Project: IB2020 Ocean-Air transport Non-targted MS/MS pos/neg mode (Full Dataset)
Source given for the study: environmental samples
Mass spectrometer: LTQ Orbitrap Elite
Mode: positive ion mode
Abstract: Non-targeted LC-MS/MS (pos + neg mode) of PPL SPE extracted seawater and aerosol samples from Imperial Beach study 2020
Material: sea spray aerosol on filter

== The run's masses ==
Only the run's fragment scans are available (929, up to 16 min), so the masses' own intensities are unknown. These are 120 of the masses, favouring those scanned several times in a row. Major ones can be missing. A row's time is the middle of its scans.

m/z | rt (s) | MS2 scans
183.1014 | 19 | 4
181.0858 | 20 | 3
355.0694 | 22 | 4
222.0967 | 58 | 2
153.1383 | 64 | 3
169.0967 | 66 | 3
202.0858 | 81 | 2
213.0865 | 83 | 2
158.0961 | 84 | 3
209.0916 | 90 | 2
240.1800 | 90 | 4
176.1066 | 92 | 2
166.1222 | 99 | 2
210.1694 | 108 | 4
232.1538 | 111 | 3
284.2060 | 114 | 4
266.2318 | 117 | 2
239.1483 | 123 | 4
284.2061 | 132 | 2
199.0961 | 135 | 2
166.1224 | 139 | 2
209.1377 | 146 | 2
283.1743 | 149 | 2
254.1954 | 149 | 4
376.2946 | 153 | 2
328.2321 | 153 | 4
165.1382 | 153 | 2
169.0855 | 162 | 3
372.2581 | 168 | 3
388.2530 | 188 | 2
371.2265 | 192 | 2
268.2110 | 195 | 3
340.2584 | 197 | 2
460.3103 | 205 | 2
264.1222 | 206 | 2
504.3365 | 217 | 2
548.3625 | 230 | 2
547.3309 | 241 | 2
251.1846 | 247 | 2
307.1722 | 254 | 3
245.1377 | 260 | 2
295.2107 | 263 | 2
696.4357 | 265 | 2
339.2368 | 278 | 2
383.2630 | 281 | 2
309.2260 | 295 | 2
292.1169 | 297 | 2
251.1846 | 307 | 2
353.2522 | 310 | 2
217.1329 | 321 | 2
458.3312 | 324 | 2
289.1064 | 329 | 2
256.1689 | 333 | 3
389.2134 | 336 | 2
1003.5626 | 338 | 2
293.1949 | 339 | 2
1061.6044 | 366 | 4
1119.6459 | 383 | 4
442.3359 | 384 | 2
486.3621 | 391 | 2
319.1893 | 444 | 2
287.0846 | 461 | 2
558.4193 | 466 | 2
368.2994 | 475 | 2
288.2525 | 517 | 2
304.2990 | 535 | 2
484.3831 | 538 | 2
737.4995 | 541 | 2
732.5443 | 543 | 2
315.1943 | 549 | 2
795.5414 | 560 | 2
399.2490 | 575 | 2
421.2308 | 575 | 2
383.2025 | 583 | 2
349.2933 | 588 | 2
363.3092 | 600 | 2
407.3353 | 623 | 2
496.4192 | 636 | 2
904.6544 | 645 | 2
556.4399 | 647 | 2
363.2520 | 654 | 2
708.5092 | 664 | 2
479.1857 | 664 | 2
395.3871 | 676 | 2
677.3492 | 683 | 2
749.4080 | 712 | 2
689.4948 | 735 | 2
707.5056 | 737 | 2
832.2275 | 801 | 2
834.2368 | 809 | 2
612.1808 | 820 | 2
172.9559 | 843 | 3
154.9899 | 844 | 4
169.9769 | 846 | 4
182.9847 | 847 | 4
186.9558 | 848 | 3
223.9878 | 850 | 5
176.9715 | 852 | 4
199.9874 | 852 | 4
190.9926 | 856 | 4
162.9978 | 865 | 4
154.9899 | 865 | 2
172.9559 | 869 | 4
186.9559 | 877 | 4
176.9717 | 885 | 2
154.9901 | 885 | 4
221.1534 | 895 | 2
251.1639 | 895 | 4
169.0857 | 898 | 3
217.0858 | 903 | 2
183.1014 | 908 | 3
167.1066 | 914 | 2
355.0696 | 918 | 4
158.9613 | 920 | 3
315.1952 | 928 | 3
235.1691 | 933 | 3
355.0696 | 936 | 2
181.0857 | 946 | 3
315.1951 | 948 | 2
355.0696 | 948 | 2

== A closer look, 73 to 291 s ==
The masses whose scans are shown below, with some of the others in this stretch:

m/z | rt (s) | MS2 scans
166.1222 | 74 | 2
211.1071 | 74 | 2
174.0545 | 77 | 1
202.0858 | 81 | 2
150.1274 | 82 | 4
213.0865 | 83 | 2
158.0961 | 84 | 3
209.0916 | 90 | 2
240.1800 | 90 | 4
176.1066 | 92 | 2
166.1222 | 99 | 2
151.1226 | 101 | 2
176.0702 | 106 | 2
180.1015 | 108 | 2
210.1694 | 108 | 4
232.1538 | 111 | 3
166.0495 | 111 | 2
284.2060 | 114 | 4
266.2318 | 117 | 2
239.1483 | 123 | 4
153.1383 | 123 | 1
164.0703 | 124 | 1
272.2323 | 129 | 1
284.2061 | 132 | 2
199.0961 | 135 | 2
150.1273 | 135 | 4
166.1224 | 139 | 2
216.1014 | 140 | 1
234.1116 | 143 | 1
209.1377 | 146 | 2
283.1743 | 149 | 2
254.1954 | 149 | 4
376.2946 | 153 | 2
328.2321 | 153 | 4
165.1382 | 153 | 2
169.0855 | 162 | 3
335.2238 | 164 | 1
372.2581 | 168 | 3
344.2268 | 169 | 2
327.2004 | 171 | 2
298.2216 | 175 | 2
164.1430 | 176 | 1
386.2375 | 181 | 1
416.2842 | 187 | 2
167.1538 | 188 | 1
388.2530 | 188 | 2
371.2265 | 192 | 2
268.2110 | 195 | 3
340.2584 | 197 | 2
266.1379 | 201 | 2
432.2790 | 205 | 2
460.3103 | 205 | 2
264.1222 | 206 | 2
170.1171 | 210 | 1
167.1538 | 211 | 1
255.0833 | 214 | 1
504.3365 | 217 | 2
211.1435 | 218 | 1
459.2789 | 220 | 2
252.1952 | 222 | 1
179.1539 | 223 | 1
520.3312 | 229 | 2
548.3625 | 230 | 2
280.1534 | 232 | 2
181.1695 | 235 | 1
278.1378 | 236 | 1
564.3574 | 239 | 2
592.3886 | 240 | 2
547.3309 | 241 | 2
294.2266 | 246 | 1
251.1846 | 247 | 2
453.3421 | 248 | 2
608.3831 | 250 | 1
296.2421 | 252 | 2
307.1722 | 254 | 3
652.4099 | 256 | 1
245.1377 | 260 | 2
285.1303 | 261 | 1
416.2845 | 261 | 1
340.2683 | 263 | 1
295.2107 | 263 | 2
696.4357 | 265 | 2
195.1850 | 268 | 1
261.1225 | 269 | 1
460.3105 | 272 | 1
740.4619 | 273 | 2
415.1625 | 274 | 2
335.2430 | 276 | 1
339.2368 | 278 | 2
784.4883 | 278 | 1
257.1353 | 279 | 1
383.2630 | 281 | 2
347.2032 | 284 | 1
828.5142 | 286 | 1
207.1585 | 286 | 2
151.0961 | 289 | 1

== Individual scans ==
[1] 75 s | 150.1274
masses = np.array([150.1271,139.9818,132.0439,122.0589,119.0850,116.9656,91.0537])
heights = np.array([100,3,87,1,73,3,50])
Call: Ion formula C10H16N+; adduct and structure open. (p = 1.00).
Annotated peaks: 91.0537 = C7H7+ (C3H9N lost); 119.0850 = C9H11+ (CH5N lost); 150.1271 = precursor

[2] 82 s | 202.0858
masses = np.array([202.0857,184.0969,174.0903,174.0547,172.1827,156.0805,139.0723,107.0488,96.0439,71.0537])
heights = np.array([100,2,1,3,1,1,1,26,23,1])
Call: Tentative composition C12H12NO2+. (p = 0.83).
Annotated peaks: 96.0439 = C5H6NO+ (C7H6O lost); 107.0488 = C7H7O+ (C5H5NO lost); 156.0805 = C11H10N+ (CH2O2 lost); 174.0547 = C10H8NO2+ (C2H4 lost); 202.0857 = precursor

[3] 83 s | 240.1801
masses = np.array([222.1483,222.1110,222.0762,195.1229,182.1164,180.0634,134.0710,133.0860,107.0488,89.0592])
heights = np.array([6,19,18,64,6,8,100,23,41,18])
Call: Ion formula C10H26NO5+; adduct and structure open. This scan alone may not settle the call.

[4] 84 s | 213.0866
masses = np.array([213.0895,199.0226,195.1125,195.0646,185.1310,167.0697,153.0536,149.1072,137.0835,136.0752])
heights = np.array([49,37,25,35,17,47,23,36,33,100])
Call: Tentative composition C9H13N2O4+.

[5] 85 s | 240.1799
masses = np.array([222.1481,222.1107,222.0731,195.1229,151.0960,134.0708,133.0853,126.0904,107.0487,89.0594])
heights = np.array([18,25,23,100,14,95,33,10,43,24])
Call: Ion formula C10H26NO5+; adduct and structure open. This scan alone may not settle the call.

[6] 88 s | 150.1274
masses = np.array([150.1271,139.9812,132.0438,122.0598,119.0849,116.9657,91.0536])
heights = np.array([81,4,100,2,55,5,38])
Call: Ion formula C10H16N+; adduct and structure open.

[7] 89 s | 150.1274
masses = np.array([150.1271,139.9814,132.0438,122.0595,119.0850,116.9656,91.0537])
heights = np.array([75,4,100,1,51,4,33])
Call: Ion formula C10H16N+; adduct and structure open.

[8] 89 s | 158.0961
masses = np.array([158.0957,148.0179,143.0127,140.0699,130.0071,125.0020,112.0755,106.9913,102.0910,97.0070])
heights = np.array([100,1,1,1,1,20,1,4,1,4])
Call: Ion formula C11H12N+; adduct and structure open. This ion alone may not settle the call.

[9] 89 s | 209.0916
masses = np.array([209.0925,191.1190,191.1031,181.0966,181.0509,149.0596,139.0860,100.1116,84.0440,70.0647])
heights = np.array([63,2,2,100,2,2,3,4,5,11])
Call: Tentative composition C10H13N2O3+. (p = 0.84).
Annotated peaks: 70.0647 = C4H8N+ (C6H5NO3 lost); 84.0440 = C4H6NO+ (C6H7NO2 lost); 181.0966 = C9H13N2O2+ (CO lost); 209.0925 = precursor
Structure candidates, most likely first: Cyclo(Pro-Glu), O=C(O)CCC1NC(=O)C2CCCN2C1=O as [M+H-H2O]+ 0.49; 1,7-diazatricyclo[7.3.0.03,7]dodecane-2,6,8-trione, O=C1C2CCC(=O)N2C(=O)C2CCCN12 as [M+H]+ 0.14; other 0.37

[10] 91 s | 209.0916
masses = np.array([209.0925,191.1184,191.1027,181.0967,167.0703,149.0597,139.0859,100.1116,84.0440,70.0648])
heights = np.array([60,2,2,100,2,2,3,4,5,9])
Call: Tentative composition C10H13N2O3+. (p = 0.84).
Annotated peaks: 70.0648 = C4H8N+ (C6H5NO3 lost); 84.0440 = C4H6NO+ (C6H7NO2 lost); 181.0967 = C9H13N2O2+ (CO lost); 209.0925 = precursor
Structure candidates, most likely first: Cyclo(Pro-Glu), O=C(O)CCC1NC(=O)C2CCCN2C1=O as [M+H-H2O]+ 0.49; 1,7-diazatricyclo[7.3.0.03,7]dodecane-2,6,8-trione, O=C1C2CCC(=O)N2C(=O)C2CCCN12 as [M+H]+ 0.14; other 0.37

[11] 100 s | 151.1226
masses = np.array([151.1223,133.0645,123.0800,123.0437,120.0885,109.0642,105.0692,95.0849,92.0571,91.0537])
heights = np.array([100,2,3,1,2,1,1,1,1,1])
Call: Fragments with one fitting formula: 105.0692 C8H9+, 95.0849 C7H11+, 91.0537 C7H7+. Often a marker: 91.0537 (benzyl or tropylium); isomers are possible. No formula scored well. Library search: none.

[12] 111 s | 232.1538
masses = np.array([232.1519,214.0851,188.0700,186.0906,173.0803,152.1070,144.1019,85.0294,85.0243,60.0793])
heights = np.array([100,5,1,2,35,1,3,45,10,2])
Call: Fragments are those of a acylcarnitine. Mass fits CAR 4:0, C11H21NO4, as [M+H]+.
Annotated peaks: 144.1019 = C7H14NO2+ (C4H8O2 lost); 173.0803 = C8H13O4+ (C3H9N lost); 232.1519 = precursor

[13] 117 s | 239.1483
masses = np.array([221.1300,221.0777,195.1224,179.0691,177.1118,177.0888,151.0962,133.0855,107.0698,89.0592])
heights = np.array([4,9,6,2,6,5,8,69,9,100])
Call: Ion formula C10H23O6+; adduct and structure open. (p = 1.00). Likely class: Organooxygen compounds. Possibly formed in the source.
Annotated peaks: 89.0592 = C4H9O2+ (C6H14O4 lost); 107.0698 = C4H11O3+ (C6H12O3 lost); 133.0855 = C6H13O3+ (C4H10O3 lost); 151.0962 = C6H15O4+ (C4H8O2 lost); 177.1118 = C8H17O4+ (C2H6O2 lost); 195.1224 = C8H19O5+ (C2H4O lost)

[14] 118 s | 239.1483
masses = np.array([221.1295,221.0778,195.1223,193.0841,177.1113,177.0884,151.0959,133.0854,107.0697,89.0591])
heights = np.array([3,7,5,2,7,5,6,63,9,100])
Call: Ion formula C10H23O6+; adduct and structure open. (p = 1.00). Likely class: Organooxygen compounds. Possibly formed in the source.
Annotated peaks: 89.0591 = C4H9O2+ (C6H14O4 lost); 107.0697 = C4H11O3+ (C6H12O3 lost); 133.0854 = C6H13O3+ (C4H10O3 lost); 151.0959 = C6H15O4+ (C4H8O2 lost); 177.1113 = C8H17O4+ (C2H6O2 lost); 195.1223 = C8H19O5+ (C2H4O lost)

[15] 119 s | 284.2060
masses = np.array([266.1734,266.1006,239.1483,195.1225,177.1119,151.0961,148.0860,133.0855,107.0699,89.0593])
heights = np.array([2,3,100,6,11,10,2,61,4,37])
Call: Ion C12H30NO6+, likely [M+NH4]+ of C12H26O6; structure open. (p = 0.91).
Annotated peaks: 89.0593 = C4H9O2+; 107.0699 = C4H11O3+ (C8H19NO3 lost); 133.0855 = C6H13O3+; 151.0961 = C6H15O4+ (C6H15NO2 lost); 195.1225 = C8H19O5+ (C4H11NO lost); 239.1483 = C10H23O6+ (C2H7N lost)
Structure candidates for C12H26O6 [M+NH4]+, most likely first: 3,6,9,12,15-Pentaoxaheptadecan-1-ol, CCOCCOCCOCCOCCOCCO 0.52; other 0.48

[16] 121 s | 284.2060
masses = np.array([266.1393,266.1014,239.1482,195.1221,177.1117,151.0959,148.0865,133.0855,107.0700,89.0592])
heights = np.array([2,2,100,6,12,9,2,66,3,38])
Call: Ion C12H30NO6+, likely [M+NH4]+ of C12H26O6; structure open. (p = 0.91).
Annotated peaks: 89.0592 = C4H9O2+; 133.0855 = C6H13O3+; 151.0959 = C6H15O4+ (C6H15NO2 lost); 195.1221 = C8H19O5+ (C4H11NO lost); 239.1482 = C10H23O6+ (C2H7N lost)
Structure candidates for C12H26O6 [M+NH4]+, most likely first: 3,6,9,12,15-Pentaoxaheptadecan-1-ol, CCOCCOCCOCCOCCOCCO 0.52; other 0.48

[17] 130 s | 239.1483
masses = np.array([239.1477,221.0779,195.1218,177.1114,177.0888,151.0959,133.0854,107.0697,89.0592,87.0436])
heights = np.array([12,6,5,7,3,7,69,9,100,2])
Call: Ion formula C10H23O6+; adduct and structure open. Possibly formed in the source. (p = 1.00).
Annotated peaks: 89.0592 = C4H9O2+ (C6H14O4 lost); 107.0697 = C4H11O3+ (C6H12O3 lost); 133.0854 = C6H13O3+ (C4H10O3 lost); 151.0959 = C6H15O4+ (C4H8O2 lost); 177.1114 = C8H17O4+ (C2H6O2 lost); 195.1218 = C8H19O5+ (C2H4O lost); 239.1477 = precursor

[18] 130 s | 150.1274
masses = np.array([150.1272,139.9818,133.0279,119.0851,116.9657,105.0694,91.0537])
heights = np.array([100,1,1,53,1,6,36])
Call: Ion formula C10H16N+; adduct and structure open. (p = 1.00).
Annotated peaks: 91.0537 = C7H7+ (C3H9N lost); 105.0694 = C8H9+ (C2H7N lost); 119.0851 = C9H11+ (CH5N lost); 150.1272 = precursor

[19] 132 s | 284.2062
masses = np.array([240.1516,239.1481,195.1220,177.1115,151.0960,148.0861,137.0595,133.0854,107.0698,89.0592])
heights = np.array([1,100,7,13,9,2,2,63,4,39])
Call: Ion C12H30NO6+, likely [M+NH4]+ of C12H26O6; structure open. (p = 0.92).
Annotated peaks: 89.0592 = C4H9O2+; 107.0698 = C4H11O3+ (C8H19NO3 lost); 133.0854 = C6H13O3+; 151.0960 = C6H15O4+ (C6H15NO2 lost); 195.1220 = C8H19O5+ (C4H11NO lost); 239.1481 = C10H23O6+ (C2H7N lost)
Structure candidates for C12H26O6 [M+NH4]+, most likely first: 3,6,9,12,15-Pentaoxaheptadecan-1-ol, CCOCCOCCOCCOCCOCCO 0.52; other 0.48

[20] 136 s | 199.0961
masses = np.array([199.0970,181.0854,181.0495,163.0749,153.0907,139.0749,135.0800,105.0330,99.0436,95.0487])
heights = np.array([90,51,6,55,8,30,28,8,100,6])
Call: Ion C10H15O4+, likely [M+H]+ of C10H14O4; structure open. (p = 0.86).
Annotated peaks: 95.0487 = C6H7O+ (C4H8O3 lost); 99.0436 = C5H7O2+ (C5H8O2 lost); 105.0330 = C7H5O+; 135.0800 = C9H11O+ (CH2O2 + H2O lost); 139.0749 = C8H11O2+ (C2H4O2 lost); 153.0907 = C9H13O2+ (CH2O2 lost); 163.0749 = C10H11O2+ (2 H2O lost); 181.0854 = C10H13O3+ (H2O lost); 199.0970 = precursor
Structure candidates for C10H14O4 [M+H]+, most likely first: 1-(2-methyl-5-oxooxolan-2-yl)pentane-1,4-dione, CC(=O)CCC(=O)C1(C)CCC(=O)O1 0.20; other 0.80

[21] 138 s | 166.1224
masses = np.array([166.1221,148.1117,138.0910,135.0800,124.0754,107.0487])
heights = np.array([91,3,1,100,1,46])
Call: Ion formula C10H16NO+; adduct and structure open. (p = 1.00).
Annotated peaks: 107.0487 = C7H7O+ (C3H9N lost); 135.0800 = C9H11O+ (CH5N lost); 166.1221 = precursor

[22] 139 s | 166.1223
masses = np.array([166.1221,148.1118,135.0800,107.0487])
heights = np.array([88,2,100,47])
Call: Ion formula C10H16NO+; adduct and structure open. (p = 1.00).
Annotated peaks: 107.0487 = C7H7O+ (C3H9N lost); 135.0800 = C9H11O+ (CH5N lost); 166.1221 = precursor

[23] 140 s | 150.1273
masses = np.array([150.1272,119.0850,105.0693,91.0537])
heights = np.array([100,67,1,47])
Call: Ion formula C10H16N+; adduct and structure open. (p = 1.00). Likely class: Benzene and substituted derivatives.
Annotated peaks: 91.0537 = C7H7+ (C3H9N lost); 119.0850 = C9H11+ (CH5N lost); 150.1272 = precursor

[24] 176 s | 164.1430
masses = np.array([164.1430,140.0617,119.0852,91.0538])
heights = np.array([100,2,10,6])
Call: Ion formula C11H18N+; adduct and structure open. (p = 1.00).
Annotated peaks: 91.0538 = C7H7+ (C4H11N lost); 119.0852 = C9H11+ (C2H7N lost); 164.1430 = precursor

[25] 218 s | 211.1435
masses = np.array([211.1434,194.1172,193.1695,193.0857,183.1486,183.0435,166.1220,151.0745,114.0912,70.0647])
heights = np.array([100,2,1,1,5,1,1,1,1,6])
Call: [M+H]+ of C11H18N2O2: Cyclo(proline-leucine), CC(C)CC1NC(=O)C2CCCN2C1=O, or an isomer much like it. (p = 0.97). Likely class: Carboxylic acids and derivatives.
Annotated peaks: 70.0647 = C4H8N+ (C7H11NO2 lost); 114.0912 = C6H12NO+ (C5H7NO lost); 151.0745 = C9H11O2+ (C2H8N2 lost); 166.1220 = C10H16NO+ (CH3NO lost); 183.1486 = C10H19N2O+ (CO lost); 194.1172 = C11H16NO2+ (NH3 lost); 211.1434 = precursor

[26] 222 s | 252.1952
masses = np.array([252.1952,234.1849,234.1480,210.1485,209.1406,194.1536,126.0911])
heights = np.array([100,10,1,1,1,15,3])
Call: Ion formula C15H26NO2+; adduct and structure open. (p = 1.00).
Annotated peaks: 126.0911 = C7H12NO+ (C8H14O lost); 194.1536 = C12H20NO+ (C3H6O lost); 210.1485 = C12H20NO2+ (C3H6 lost); 234.1849 = C15H24NO+ (H2O lost); 252.1952 = precursor

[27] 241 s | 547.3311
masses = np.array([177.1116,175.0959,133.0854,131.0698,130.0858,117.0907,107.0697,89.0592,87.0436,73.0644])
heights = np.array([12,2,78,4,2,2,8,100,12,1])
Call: Likely dodecaethylene glycol, OCCOCCOCCOCCOCCOCCOCCOCCOCCOCCOCCOCCO (C24H50O13, [M+H]+). (p = 0.84). Likely class: Organooxygen compounds.
Annotated peaks: 87.0436 = C4H7O2+; 89.0592 = C4H9O2+; 107.0697 = C4H11O3+; 131.0698 = C6H11O3+; 133.0854 = C6H13O3+; 177.1116 = C8H17O4+
Structure candidates for C24H50O13 [M+H]+, most likely first: dodecaethylene glycol, OCCOCCOCCOCCOCCOCCOCCOCCOCCOCCOCCOCCO 0.84; other 0.16

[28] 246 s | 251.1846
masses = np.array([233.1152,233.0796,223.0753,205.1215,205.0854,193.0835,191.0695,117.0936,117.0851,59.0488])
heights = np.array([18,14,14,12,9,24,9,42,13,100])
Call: Tentatively Tetrapropylene glycol, CC(O)COC(C)COC(C)COC(C)CO or a related isomer (C12H26O5, [M+H]+).

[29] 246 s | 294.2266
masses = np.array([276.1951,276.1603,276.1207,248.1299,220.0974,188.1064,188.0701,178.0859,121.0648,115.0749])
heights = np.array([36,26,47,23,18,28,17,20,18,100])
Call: Ion formula C14H32NO5+; adduct and structure open. This scan alone may not settle the call.

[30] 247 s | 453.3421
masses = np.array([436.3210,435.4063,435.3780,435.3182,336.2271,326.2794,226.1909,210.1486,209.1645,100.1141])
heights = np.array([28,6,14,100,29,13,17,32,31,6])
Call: Tentative composition C24H45N4O4+.

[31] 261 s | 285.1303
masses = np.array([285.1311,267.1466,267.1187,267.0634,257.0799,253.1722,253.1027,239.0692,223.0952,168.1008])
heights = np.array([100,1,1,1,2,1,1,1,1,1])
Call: Neutral losses: H2O to 267.1187, CH4O to 253.1027. No formula scored well. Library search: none.

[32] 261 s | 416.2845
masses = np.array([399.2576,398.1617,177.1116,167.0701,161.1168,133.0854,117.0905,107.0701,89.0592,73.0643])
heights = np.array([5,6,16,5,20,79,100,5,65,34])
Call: Likely 3,6,9,12,15,18,21,24-octaoxahexacosan-1-ol, CCOCCOCCOCCOCCOCCOCCOCCOCCO (C18H38O9, [M+NH4]+). (p = 0.72).
Annotated peaks: 73.0643 = C4H9O+; 89.0592 = C4H9O2+; 107.0701 = C4H11O3+; 117.0905 = C6H13O2+; 133.0854 = C6H13O3+; 161.1168 = C8H17O3+; 167.0701 = C9H11O3+; 177.1116 = C8H17O4+; 399.2576 = C18H39O9+ (NH3 lost)
Structure candidates for C18H38O9 [M+NH4]+, most likely first: 3,6,9,12,15,18,21,24-octaoxahexacosan-1-ol, CCOCCOCCOCCOCCOCCOCCOCCOCCO 0.72; other 0.28

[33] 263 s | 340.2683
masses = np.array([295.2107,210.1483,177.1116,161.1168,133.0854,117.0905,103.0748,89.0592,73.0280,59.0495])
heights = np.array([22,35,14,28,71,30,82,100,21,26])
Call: Tentative composition C16H38NO6+. (p = 0.57).
Annotated peaks: 59.0495 = C3H7O+; 73.0280 = C3H5O2+; 89.0592 = C4H9O2+; 103.0748 = C5H11O2+; 117.0905 = C6H13O2+; 133.0854 = C6H13O3+; 161.1168 = C8H17O3+; 177.1116 = C8H17O4+; 295.2107 = C14H31O6+ (C2H7N lost)

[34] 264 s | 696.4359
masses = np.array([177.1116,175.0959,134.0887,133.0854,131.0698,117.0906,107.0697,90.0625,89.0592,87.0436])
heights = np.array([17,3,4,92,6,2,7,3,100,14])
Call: Likely HO-PEG15-OH, OCCOCCOCCOCCOCCOCCOCCOCCOCCOCCOCCOCCOCCOCCOCCO (C30H62O16, [M+NH4]+). (p = 0.89).
Annotated peaks: 87.0436 = C4H7O2+; 89.0592 = C4H9O2+; 107.0697 = C4H11O3+; 131.0698 = C6H11O3+; 133.0854 = C6H13O3+; 177.1116 = C8H17O4+
Structure candidates for C30H62O16 [M+NH4]+, most likely first: HO-PEG15-OH, OCCOCCOCCOCCOCCOCCOCCOCCOCCOCCOCCOCCOCCOCCOCCO 0.89; other 0.11

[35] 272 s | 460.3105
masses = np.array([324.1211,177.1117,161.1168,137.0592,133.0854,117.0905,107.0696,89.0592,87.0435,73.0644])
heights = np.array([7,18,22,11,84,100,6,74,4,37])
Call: Likely PEG-10EO, CCOCCOCCOCCOCCOCCOCCOCCOCCOCCO (C20H42O10, [M+NH4]+). (p = 0.74).
Annotated peaks: 73.0644 = C4H9O+; 87.0435 = C4H7O2+; 89.0592 = C4H9O2+; 107.0696 = C4H11O3+; 117.0905 = C6H13O2+; 133.0854 = C6H13O3+; 137.0592 = C8H9O2+; 161.1168 = C8H17O3+; 177.1117 = C8H17O4+
Structure candidates for C20H42O10 [M+NH4]+, most likely first: PEG-10EO, CCOCCOCCOCCOCCOCCOCCOCCOCCOCCO 0.74; other 0.26

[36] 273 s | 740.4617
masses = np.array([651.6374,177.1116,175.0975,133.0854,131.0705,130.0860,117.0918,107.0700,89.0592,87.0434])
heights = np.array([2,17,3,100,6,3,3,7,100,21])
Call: Likely HO-PEG16-OH, OCCOCCOCCOCCOCCOCCOCCOCCOCCOCCOCCOCCOCCOCCOCCOCCO (C32H66O17, [M+NH4]+). (p = 0.83).
Annotated peaks: 87.0434 = C4H7O2+; 89.0592 = C4H9O2+; 107.0700 = C4H11O3+; 131.0705 = C6H11O3+; 133.0854 = C6H13O3+; 177.1116 = C8H17O4+
Structure candidates for C32H66O17 [M+NH4]+, most likely first: HO-PEG16-OH, OCCOCCOCCOCCOCCOCCOCCOCCOCCOCCOCCOCCOCCOCCOCCOCCO 0.83; other 0.17

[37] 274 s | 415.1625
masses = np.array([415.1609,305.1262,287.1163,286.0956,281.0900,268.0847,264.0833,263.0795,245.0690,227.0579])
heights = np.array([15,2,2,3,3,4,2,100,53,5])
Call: Likely metal adduct ion. (p = 0.54)

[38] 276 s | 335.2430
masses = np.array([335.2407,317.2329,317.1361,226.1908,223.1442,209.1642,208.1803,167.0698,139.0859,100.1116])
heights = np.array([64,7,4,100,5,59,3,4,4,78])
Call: Ranked ion formulas (unconfirmed): C18H31N4O2+, score 0.87. If right, neutral C18H30N4O2, [M+H]+. Under C18H31N4O2+: fragment formulas: 317.2329 C18H29N4O+, 226.1908 C12H24N3O+, 209.1642 C12H21N2O+, 139.0859 C7H11N2O+, 100.1116 C6H14N+. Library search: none.

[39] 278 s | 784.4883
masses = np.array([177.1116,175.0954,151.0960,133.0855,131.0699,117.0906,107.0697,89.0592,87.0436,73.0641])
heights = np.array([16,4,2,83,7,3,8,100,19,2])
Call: Likely HO-PEG17-OH, OCCOCCOCCOCCOCCOCCOCCOCCOCCOCCOCCOCCOCCOCCOCCOCCOCCO (C34H70O18, [M+NH4]+). (p = 0.87).
Annotated peaks: 87.0436 = C4H7O2+; 89.0592 = C4H9O2+; 107.0697 = C4H11O3+; 131.0699 = C6H11O3+; 133.0855 = C6H13O3+; 177.1116 = C8H17O4+
Structure candidates for C34H70O18 [M+NH4]+, most likely first: HO-PEG17-OH, OCCOCCOCCOCCOCCOCCOCCOCCOCCOCCOCCOCCOCCOCCOCCOCCOCCO 0.87; other 0.13

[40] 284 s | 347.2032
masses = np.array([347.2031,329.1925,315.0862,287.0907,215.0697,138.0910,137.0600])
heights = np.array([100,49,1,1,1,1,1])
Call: Neutral losses: H2O to 329.1925. Ranked ion formulas (unconfirmed): C21H31O2S+, score 0.26. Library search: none.

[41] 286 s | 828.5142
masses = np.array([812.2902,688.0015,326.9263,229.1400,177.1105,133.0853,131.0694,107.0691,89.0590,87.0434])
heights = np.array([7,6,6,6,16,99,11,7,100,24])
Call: Tentative composition C36H78NO19+. This ion alone may not settle the call. (p = 0.58).
Annotated peaks: 87.0434 = C4H7O2+; 89.0590 = C4H9O2+; 107.0691 = C4H11O3+; 131.0694 = C6H11O3+; 133.0853 = C6H13O3+; 177.1105 = C8H17O4+

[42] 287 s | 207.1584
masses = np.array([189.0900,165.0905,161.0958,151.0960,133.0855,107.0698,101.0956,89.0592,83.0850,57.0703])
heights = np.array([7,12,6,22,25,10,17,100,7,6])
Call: Tentatively Triethylene glycol monobutyl ether, CCCCOCCOCCOCCO (C10H22O4, [M+H]+). (p = 0.64).
Annotated peaks: 57.0703 = C4H9+ (C6H14O4 lost); 83.0850 = C6H11+; 89.0592 = C4H9O2+ (C6H14O2 lost); 101.0956 = C6H13O+ (C4H10O3 lost); 107.0698 = C4H11O3+ (C6H12O lost); 133.0855 = C6H13O3+ (C4H10O lost); 151.0960 = C6H15O4+ (C4H8 lost)
Structure candidates for C10H22O4 [M+H]+, most likely first: Triethylene glycol monobutyl ether, CCCCOCCOCCOCCO 0.64; other 0.36

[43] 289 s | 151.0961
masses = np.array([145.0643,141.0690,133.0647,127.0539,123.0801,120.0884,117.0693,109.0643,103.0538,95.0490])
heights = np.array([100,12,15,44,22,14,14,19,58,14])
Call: Ion formula C6H15O4+; adduct and structure open. This scan alone may not settle the call.

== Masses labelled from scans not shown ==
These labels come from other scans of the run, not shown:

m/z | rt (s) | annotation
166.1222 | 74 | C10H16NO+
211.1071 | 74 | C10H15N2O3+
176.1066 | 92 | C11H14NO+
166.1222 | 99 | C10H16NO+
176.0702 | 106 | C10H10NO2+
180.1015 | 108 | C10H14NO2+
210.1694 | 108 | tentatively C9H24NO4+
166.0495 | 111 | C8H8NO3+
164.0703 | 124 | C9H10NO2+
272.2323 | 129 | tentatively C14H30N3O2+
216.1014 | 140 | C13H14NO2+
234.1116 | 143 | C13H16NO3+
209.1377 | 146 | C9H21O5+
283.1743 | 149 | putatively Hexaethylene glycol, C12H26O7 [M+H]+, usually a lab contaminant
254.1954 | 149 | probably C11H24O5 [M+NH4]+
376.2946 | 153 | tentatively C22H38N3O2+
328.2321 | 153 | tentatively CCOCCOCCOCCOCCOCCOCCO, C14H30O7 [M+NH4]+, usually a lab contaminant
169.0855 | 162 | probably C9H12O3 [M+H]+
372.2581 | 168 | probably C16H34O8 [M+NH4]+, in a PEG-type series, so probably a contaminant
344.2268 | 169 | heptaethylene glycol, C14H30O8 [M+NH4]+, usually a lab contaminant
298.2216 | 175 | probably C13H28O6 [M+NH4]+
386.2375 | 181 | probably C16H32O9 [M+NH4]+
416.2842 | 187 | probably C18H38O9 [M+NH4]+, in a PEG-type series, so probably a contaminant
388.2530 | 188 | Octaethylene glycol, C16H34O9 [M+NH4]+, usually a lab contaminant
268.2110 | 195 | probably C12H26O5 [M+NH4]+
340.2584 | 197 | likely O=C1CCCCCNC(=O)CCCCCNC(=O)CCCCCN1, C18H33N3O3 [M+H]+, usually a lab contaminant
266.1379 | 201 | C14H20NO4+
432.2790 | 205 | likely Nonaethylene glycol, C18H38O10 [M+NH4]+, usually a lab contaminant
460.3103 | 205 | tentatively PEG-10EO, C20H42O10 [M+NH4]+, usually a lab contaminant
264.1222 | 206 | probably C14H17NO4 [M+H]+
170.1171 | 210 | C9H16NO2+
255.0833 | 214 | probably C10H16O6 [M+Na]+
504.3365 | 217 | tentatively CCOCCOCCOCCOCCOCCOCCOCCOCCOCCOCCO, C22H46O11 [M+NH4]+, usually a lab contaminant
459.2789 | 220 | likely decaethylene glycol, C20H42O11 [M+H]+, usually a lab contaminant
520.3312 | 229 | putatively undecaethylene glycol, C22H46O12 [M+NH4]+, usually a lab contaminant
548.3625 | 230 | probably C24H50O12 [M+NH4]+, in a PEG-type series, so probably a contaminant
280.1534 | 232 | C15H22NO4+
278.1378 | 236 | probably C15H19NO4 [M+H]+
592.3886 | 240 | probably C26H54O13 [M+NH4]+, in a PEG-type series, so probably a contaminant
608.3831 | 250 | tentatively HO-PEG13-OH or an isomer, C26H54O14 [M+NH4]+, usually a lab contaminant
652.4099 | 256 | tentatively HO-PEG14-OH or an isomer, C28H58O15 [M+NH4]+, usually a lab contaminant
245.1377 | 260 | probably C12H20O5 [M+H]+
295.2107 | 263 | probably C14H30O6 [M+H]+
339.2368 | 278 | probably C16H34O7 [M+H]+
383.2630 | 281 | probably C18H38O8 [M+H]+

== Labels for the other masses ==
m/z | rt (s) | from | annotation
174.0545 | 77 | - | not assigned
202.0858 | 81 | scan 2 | tentatively C12H12NO2+
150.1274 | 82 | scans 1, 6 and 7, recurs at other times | C10H16N+ (perhaps background, or a peak's tail)
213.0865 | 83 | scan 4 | tentatively C9H13N2O4+
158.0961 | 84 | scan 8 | probably C11H12N+
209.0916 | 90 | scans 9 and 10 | tentatively C10H13N2O3+
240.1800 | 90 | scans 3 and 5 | probably C10H26NO5+
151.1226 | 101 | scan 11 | not assigned
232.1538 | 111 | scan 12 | CAR 4:0, C11H21NO4 [M+H]+
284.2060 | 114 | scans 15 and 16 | probably C12H26O6 [M+NH4]+
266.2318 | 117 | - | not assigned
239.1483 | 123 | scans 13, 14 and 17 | C10H23O6+, in a PEG-type series, so probably a contaminant
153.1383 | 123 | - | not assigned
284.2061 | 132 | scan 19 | probably C12H26O6 [M+NH4]+, in a PEG-type series, so probably a contaminant
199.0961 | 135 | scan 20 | probably C10H14O4 [M+H]+
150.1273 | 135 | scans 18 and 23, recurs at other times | C10H16N+ (perhaps background, or a peak's tail)
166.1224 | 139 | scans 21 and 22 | C10H16NO+
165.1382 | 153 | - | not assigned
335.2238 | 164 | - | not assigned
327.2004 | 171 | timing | probably [M+H]+ of the molecule that gives 344.2268 (heptaethylene glycol), usually a lab contaminant
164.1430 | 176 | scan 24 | C11H18N+
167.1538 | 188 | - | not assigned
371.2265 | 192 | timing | probably [M+H]+ of the molecule that gives 388.2530 (Octaethylene glycol), usually a lab contaminant
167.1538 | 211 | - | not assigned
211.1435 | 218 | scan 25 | Cyclo(proline-leucine) or an isomer, C11H18N2O2 [M+H]+
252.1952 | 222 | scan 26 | C15H26NO2+
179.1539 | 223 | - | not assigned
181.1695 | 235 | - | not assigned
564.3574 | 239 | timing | probably [M+NH4]+ of the molecule that gives 547.3309 (likely dodecaethylene glycol), usually a lab contaminant
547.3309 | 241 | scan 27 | likely dodecaethylene glycol, C24H50O13 [M+H]+, usually a lab contaminant
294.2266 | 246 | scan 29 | probably C14H32NO5+
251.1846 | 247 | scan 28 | tentatively Tetrapropylene glycol or an isomer, C12H26O5 [M+H]+, usually a lab contaminant
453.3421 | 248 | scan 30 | tentatively C24H45N4O4+
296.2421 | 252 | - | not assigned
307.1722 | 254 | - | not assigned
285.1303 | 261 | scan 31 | not assigned
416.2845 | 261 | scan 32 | likely 3,6,9,12,15,18,21,24-octaoxahexacosan-1-ol, C18H38O9 [M+NH4]+, usually a lab contaminant
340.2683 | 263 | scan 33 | tentatively C16H38NO6+
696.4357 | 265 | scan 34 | likely HO-PEG15-OH, C30H62O16 [M+NH4]+, usually a lab contaminant
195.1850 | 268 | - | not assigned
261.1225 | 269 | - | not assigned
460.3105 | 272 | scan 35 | likely PEG-10EO, C20H42O10 [M+NH4]+, usually a lab contaminant
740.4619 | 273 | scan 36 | likely HO-PEG16-OH, C32H66O17 [M+NH4]+, usually a lab contaminant
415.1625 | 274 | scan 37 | probably a metal adduct ion
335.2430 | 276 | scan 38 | not assigned
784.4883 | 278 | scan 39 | likely HO-PEG17-OH, C34H70O18 [M+NH4]+, usually a lab contaminant
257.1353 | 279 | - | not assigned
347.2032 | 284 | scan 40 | not assigned
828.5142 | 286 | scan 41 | tentatively C36H78NO19+, in a PEG-type series, so probably a contaminant
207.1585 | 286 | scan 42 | tentatively Triethylene glycol monobutyl ether, C10H22O4 [M+H]+, usually a lab contaminant
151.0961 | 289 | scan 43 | probably C6H15O4+

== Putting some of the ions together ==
- At 169 s, 2 masses probably come from one molecule, heptaethylene glycol (C14H30O8), usually a lab contaminant: 344.2268 [M+NH4]+ and 327.2004 [M+H]+.
- At 188 s, 2 masses probably come from one molecule, Octaethylene glycol (C16H34O9), usually a lab contaminant: 388.2530 [M+NH4]+ and 371.2265 [M+H]+.
- At 241 s, 2 masses probably come from one molecule, likely dodecaethylene glycol (C24H50O13), usually a lab contaminant: 547.3309 [M+H]+ and 564.3574 [M+NH4]+.